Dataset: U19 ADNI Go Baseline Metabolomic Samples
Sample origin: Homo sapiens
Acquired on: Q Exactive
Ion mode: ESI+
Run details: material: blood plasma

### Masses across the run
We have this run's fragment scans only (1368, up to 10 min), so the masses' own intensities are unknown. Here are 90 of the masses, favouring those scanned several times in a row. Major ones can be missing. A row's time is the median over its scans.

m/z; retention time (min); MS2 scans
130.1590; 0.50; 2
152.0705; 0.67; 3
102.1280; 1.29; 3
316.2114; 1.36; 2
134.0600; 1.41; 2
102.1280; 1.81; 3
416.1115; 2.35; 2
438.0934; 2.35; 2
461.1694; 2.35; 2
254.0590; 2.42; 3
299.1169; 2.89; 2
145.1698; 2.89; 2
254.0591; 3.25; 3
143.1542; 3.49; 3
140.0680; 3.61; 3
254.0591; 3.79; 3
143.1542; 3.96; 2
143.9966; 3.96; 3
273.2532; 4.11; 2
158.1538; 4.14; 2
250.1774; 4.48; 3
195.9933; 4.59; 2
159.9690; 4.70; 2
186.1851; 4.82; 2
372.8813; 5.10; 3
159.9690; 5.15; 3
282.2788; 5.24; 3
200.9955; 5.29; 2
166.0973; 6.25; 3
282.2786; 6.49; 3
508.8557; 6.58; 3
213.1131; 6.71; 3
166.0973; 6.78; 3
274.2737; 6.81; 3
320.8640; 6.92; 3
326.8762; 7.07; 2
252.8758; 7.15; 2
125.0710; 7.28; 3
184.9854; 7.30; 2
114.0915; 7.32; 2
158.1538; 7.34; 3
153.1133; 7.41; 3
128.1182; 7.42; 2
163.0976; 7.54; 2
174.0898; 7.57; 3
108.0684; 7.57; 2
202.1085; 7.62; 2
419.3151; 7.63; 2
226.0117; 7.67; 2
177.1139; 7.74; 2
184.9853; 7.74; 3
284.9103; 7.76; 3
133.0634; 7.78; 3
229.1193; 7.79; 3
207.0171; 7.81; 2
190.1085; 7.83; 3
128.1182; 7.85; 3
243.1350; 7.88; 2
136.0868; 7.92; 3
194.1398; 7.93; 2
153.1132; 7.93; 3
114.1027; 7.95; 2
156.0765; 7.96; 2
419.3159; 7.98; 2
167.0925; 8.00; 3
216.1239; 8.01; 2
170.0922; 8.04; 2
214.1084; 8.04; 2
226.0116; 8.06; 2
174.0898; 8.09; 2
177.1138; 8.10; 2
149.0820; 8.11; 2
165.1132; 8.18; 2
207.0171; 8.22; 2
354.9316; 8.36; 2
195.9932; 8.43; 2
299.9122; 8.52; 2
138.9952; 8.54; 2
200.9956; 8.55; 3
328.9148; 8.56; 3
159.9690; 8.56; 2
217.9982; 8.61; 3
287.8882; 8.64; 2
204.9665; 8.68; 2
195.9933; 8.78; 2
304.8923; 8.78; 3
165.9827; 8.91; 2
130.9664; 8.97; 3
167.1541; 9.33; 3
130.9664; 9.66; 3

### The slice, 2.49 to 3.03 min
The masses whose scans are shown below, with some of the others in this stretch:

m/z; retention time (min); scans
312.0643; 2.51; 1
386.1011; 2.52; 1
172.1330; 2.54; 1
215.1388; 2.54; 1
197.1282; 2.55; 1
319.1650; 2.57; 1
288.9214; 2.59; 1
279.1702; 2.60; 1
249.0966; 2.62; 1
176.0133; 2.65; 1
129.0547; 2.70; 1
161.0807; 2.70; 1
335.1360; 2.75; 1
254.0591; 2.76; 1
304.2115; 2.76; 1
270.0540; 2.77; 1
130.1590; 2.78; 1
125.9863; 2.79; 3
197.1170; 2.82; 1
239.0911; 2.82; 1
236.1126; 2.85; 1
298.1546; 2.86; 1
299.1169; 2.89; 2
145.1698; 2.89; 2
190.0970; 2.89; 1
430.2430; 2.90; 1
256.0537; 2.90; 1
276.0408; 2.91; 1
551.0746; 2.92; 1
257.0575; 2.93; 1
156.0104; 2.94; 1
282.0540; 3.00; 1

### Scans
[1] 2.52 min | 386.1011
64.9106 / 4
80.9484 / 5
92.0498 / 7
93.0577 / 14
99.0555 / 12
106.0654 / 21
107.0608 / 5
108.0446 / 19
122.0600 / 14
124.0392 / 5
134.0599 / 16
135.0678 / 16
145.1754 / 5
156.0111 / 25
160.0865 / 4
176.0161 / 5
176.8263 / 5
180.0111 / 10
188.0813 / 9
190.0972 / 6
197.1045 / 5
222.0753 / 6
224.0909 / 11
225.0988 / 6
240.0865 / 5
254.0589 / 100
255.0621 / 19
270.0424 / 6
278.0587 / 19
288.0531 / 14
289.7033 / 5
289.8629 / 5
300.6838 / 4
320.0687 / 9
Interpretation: Tentative composition C15H20N3O7S+.
Ranked candidates for C15H19N3O7S [M+H]+:
- Cc1cc(N(C2OCC(O)C(O)C2O)S(=O)(=O)c2ccc(N)cc2)no1 (in silico) 0.13
- not listed 0.87
Peak formulas, by exact mass:
- 92.0498: C6H6N+
- 93.0577: C6H7N+•
- 99.0555: C4H7N2O+
- 106.0654: C7H8N+
- 107.0608: C6H7N2+
- 108.0446: C6H6NO+
- 122.0600: C7H8NO+
- 124.0392: C6H6NO2+
- 134.0599: C8H8NO+
- 135.0678: C8H9NO+•
- 156.0111: C6H6NO2S+
- 160.0865: C9H10N3+
- 176.0161: C9H6NOS+
- 180.0111: C8H6NO2S+
- 188.0813: C10H10N3O+ loss of C5H10O6S
- 190.0972: C10H12N3O+ loss of C5H8O6S
- 222.0753: C11H12NO4+ loss of C4H8N2O3S
- 224.0909: C11H14NO4+ loss of C4H6N2O3S
- 240.0865: C11H14NO5+ loss of C4H6N2O2S
- 254.0589: C10H12N3O3S+ loss of C5H8O4
- 270.0424: C11H12NO5S+ loss of C4H8N2O2
- 278.0587: C12H12N3O3S+ loss of C3H8O4
- 288.0531: C11H14NO6S+ loss of C4H6N2O

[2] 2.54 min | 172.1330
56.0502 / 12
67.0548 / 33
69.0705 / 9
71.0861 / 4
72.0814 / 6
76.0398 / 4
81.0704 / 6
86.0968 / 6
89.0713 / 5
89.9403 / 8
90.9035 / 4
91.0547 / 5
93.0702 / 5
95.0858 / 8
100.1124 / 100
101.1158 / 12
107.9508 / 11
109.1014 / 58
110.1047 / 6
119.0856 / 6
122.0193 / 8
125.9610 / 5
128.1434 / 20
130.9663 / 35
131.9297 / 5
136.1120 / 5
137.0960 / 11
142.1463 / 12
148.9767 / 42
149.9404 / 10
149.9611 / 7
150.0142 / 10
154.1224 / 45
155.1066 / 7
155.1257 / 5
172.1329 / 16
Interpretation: Ion formula C9H18NO2+; adduct and structure open. Possibly formed in the source.
Peak formulas, by exact mass:
- 67.0548: C5H7+ loss of C4H11NO2
- 69.0705: C5H9+ loss of C4H9NO2
- 81.0704: C6H9+ loss of C3H9NO2
- 91.0547: C7H7+
- 93.0702: C7H9+
- 95.0858: C7H11+ loss of C2H7NO2
- 109.1014: C8H13+ loss of CH5NO2
- 119.0856: C9H11+ loss of 2 H2O + NH3
- 137.0960: C9H13O+ loss of H2O + NH3
- 154.1224: C9H16NO+ loss of H2O
- 155.1066: C9H15O2+ loss of NH3
- 172.1329: precursor

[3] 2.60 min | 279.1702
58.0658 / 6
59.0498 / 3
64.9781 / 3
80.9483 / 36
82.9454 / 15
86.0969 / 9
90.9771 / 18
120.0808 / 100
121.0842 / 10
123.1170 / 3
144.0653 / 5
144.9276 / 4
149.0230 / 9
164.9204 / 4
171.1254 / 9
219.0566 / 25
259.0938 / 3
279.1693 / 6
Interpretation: C15H23N2O3+; most likely C15H22N2O3 as [M+H]+. No structure assigned. Class: Carboxylic acids and derivatives.
Peak formulas, by exact mass:
- 58.0658: C3H8N+
- 86.0969: C5H12N+ loss of C10H11NO3
- 120.0808: C8H10N+ loss of C7H13NO3
- 144.0653: C6H10NO3+ loss of C9H13N
- 149.0230: C8H5O3+ loss of C7H18N2
- 279.1693: precursor

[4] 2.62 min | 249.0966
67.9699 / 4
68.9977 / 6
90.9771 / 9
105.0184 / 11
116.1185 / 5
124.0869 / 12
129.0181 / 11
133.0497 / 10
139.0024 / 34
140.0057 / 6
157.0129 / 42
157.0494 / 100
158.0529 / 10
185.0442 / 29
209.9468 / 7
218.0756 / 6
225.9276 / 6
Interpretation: C10H17O7+; most likely C10H16O7 as [M+H]+. No structure assigned. Class: Carboxylic acids and derivatives.
Peak formulas, by exact mass:
- 68.9977: C3HO2+ loss of C7H16O5
- 105.0184: C3H5O4+ loss of C7H12O3
- 129.0181: C5H5O4+ loss of C5H12O3
- 133.0497: C5H9O4+ loss of C5H8O3
- 157.0494: C7H9O4+ loss of C3H8O3
- 185.0442: C8H9O5+

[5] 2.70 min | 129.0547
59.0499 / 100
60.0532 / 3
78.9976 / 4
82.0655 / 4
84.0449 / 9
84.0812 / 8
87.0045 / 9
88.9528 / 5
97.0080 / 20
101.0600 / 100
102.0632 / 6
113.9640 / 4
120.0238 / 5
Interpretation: Ion formula C6H9O3+; adduct and structure open. Possibly formed in the source.
Peak formulas, by exact mass:
- 59.0499: C3H7O+ loss of C3H2O2
- 101.0600: C5H9O2+ loss of CO

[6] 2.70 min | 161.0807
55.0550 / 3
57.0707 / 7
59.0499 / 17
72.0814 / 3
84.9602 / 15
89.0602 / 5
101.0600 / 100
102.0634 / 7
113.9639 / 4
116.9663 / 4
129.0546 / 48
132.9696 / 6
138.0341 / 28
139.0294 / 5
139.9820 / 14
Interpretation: C7H13O4+; most likely C7H12O4 as [M+H]+. No structure assigned.
Ranked candidates for C7H12O4 [M+H]+:
- Dimethyl glutarate, COC(=O)CCCC(=O)OC 0.37
- Methyl hexanedioate, COC(=O)CCCCC(=O)O 0.04
- dimethyl 2-methylbutanedioate, COC(=O)CC(C)C(=O)OC 0.03
- not listed 0.56
Peak formulas, by exact mass:
- 57.0707: C4H9+ loss of C3H4O4
- 59.0499: C3H7O+ loss of C4H6O3
- 89.0602: C4H9O2+ loss of C3H4O2
- 101.0600: C5H9O2+ loss of C2H4O2
- 129.0546: C6H9O3+ loss of CH4O

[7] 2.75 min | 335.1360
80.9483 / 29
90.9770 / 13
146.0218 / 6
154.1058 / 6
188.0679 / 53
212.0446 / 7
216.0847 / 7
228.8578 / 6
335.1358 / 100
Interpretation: Phe-Phe, NC(Cc1ccccc1)C(=O)NC(Cc1ccccc1)C(=O)O or a close isomer (C18H20N2O3, [M+Na]+). Class: Carboxylic acids and derivatives.
Peak formulas, by exact mass:
- 146.0218: C6H5NNaO2+ loss of C12H15NO
- 188.0679: C9H11NNaO2+ loss of C9H9NO
- 212.0446: C11H9NaO3+•
- 335.1358: precursor

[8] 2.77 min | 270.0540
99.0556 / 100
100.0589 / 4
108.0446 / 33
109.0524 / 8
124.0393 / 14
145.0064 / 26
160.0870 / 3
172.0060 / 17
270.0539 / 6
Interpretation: Neutral formula C10H11N3O4S ([M+H]+); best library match Sulfamethoxazole hydroxylamine, SMILES Cc1cc(NS(=O)(=O)c2ccc(NO)cc2)no1.
Peak formulas, by exact mass:
- 99.0556: C4H7N2O+ (piece *Nc1cc(C)on1)
- 108.0446: C6H6NO+ (piece *c1ccc(NO)cc1)
- 124.0393: C6H6NO2+ loss of C4H6N2O2S
- 145.0064: C4H5N2O2S+ loss of C6H7NO2
- 172.0060: C6H6NO3S+ (piece *S(=O)(=O)c1ccc(NO)cc1)
- 270.0539: precursor

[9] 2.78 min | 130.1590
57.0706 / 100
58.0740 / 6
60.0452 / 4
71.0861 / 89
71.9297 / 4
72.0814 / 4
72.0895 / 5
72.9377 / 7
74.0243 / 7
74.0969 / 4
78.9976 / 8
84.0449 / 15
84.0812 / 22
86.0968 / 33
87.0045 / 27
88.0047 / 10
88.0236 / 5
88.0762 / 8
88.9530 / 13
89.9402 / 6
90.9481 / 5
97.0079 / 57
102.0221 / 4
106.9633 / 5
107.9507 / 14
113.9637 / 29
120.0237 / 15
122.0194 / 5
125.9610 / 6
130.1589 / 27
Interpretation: Ion formula C8H20N+; adduct and structure open. Class: Organonitrogen compounds.
Peak formulas, by exact mass:
- 57.0706: C4H9+ loss of C4H11N
- 71.0861: C5H11+ loss of C3H9N
- 74.0969: C4H12N+ loss of C4H8
- 86.0968: C5H12N+ loss of C3H8
- 130.1589: precursor

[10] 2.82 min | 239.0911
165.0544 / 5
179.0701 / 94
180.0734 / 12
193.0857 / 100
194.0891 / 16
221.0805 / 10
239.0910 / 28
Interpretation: Level 3: related to the [M+H-H2O]+ ion of 3-hydroxy-4,6-nonadienoic acid, CCC=CC=CC(O)CC(=O)O, with +C3H2O3 (+86.0004 Da). That gives C12H15O5+. Treat the relationship as a lead only.
Peak formulas, by exact mass:
- 165.0544: C9H9O3+ loss of C3H6O2
- 179.0701: C10H11O3+ loss of C2H4O2
- 193.0857: C11H13O3+ loss of CH2O2
- 221.0805: C12H13O4+ loss of H2O
- 239.0910: precursor

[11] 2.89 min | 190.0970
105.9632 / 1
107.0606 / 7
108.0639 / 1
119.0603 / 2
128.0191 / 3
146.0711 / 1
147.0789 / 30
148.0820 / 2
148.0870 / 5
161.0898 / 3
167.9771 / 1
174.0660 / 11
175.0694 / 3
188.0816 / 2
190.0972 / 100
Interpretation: C10H12N3O+; most likely C10H11N3O as [M+H]+. No structure assigned.
Peak formulas, by exact mass:
- 107.0606: C6H7N2+ loss of C4H5NO
- 119.0603: C7H7N2+ loss of C3H5NO
- 146.0711: C8H8N3+ loss of C2H4O
- 147.0789: C8H9N3+•
- 148.0870: C8H10N3+ loss of C2H2O
- 174.0660: C9H8N3O+ loss of CH4
- 190.0972: precursor

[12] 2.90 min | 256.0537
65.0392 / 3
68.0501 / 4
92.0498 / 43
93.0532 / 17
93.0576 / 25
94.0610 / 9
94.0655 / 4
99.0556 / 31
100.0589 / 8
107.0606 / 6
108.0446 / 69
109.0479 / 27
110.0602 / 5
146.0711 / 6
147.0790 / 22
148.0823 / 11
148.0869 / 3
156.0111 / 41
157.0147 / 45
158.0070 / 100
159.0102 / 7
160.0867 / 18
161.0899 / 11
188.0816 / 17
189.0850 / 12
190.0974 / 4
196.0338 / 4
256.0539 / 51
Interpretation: By mass alone: 99.0556 C4H7N2O+, 92.0498 C6H6N+. Formula: undetermined. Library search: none.

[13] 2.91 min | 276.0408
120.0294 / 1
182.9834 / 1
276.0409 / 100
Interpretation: C10H11N3NaO3S+; most likely C10H11N3O3S as [M+Na]+. No structure assigned. Class: Benzene and substituted derivatives. Another ion of the same compound would help confirm this.
Peak formulas, by exact mass:
- 182.9834: C4H4N2NaO3S+ loss of C6H7N
- 276.0409: precursor

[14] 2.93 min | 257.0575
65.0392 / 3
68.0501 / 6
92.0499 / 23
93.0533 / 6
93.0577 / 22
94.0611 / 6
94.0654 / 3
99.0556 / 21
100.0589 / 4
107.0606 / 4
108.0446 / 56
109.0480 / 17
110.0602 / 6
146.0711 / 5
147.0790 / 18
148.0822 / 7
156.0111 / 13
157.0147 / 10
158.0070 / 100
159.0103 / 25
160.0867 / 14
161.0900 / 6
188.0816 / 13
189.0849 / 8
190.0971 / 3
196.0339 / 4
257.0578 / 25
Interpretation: By mass alone: 110.0602 C6H8NO+, 108.0446 C6H6NO+, 99.0556 C4H7N2O+, 92.0499 C6H6N+. Formula: undetermined. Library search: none.

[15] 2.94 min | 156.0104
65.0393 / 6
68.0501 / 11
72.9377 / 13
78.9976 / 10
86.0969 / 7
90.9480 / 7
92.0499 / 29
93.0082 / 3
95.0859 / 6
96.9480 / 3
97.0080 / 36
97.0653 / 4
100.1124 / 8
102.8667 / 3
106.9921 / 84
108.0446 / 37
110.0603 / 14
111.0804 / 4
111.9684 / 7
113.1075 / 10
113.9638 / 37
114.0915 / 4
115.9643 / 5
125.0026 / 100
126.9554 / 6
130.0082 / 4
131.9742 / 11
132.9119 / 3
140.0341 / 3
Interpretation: Losses from the precursor: C3H6 to 113.9638. By mass alone: 108.0446 C6H6NO+, 92.0499 C6H6N+. Formula: undetermined. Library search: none.

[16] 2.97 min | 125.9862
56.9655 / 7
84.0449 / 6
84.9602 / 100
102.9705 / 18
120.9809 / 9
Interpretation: Likely calcium adduct ion: CaC3H4NO2+.

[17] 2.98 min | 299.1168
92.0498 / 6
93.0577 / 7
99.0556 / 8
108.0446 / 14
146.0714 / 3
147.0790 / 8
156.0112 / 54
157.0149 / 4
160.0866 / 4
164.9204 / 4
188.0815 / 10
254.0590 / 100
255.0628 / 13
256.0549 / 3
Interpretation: Losses from the precursor: C2H7N to 254.0590. By mass alone: 108.0446 C6H6NO+, 99.0556 C4H7N2O+, 92.0498 C6H6N+. Tentative formulas, best first: C12H19N4O3S+, score 0.45. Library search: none.

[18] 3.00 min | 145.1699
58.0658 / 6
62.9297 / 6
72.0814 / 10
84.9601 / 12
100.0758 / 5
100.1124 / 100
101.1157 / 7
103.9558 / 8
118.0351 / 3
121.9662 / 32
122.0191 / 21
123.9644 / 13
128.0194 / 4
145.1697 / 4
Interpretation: C8H21N2+; most likely C8H20N2 as [M+H]+. No structure assigned. Class: Organonitrogen compounds.
Ranked candidates for C8H20N2 [M+H]+:
- N,N'-diethylbutane-1,4-diamine, CCNCCCCNCC 0.28
- not listed 0.72
Peak formulas, by exact mass:
- 58.0658: C3H8N+ loss of C5H13N
- 72.0814: C4H10N+ loss of C4H11N
- 100.1124: C6H14N+ loss of C2H7N
- 145.1697: precursor

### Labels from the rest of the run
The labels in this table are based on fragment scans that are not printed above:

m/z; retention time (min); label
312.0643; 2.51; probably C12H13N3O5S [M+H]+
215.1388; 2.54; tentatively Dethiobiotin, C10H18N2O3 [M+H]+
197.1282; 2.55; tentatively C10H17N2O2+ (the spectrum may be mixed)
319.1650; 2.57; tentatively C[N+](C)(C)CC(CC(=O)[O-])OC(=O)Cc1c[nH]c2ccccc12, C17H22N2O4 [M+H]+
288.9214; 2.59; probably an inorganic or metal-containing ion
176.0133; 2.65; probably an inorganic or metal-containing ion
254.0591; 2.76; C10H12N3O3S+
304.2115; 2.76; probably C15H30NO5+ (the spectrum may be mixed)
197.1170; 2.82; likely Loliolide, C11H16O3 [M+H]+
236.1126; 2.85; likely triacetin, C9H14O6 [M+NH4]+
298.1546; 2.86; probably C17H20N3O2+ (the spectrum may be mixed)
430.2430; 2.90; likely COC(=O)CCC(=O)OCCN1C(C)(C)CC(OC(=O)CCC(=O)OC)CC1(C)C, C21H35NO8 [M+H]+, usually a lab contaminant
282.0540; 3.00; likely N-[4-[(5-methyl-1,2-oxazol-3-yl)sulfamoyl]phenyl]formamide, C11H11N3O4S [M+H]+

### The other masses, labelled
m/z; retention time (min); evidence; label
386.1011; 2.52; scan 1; tentatively C15H20N3O7S+
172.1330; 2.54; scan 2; C9H18NO2+
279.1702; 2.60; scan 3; probably C15H22N2O3 [M+H]+
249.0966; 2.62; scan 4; probably C10H16O7 [M+H]+
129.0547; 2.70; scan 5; C6H9O3+
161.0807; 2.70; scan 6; probably C7H12O4 [M+H]+
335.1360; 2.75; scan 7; Phe-Phe or an isomer, C18H20N2O3 [M+Na]+
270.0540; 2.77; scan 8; putatively Sulfamethoxazole hydroxylamine, C10H11N3O4S [M+H]+
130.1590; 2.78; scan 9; C8H20N+
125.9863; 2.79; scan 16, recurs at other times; probably a calcium adduct ion (perhaps background, or a peak's tail)
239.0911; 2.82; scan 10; C12H15O5+
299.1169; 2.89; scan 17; unknown
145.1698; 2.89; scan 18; probably C8H20N2 [M+H]+
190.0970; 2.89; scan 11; probably C10H11N3O [M+H]+
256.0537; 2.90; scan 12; unknown
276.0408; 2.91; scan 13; probably C10H11N3O3S [M+Na]+
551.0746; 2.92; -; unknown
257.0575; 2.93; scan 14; unknown
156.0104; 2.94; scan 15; unknown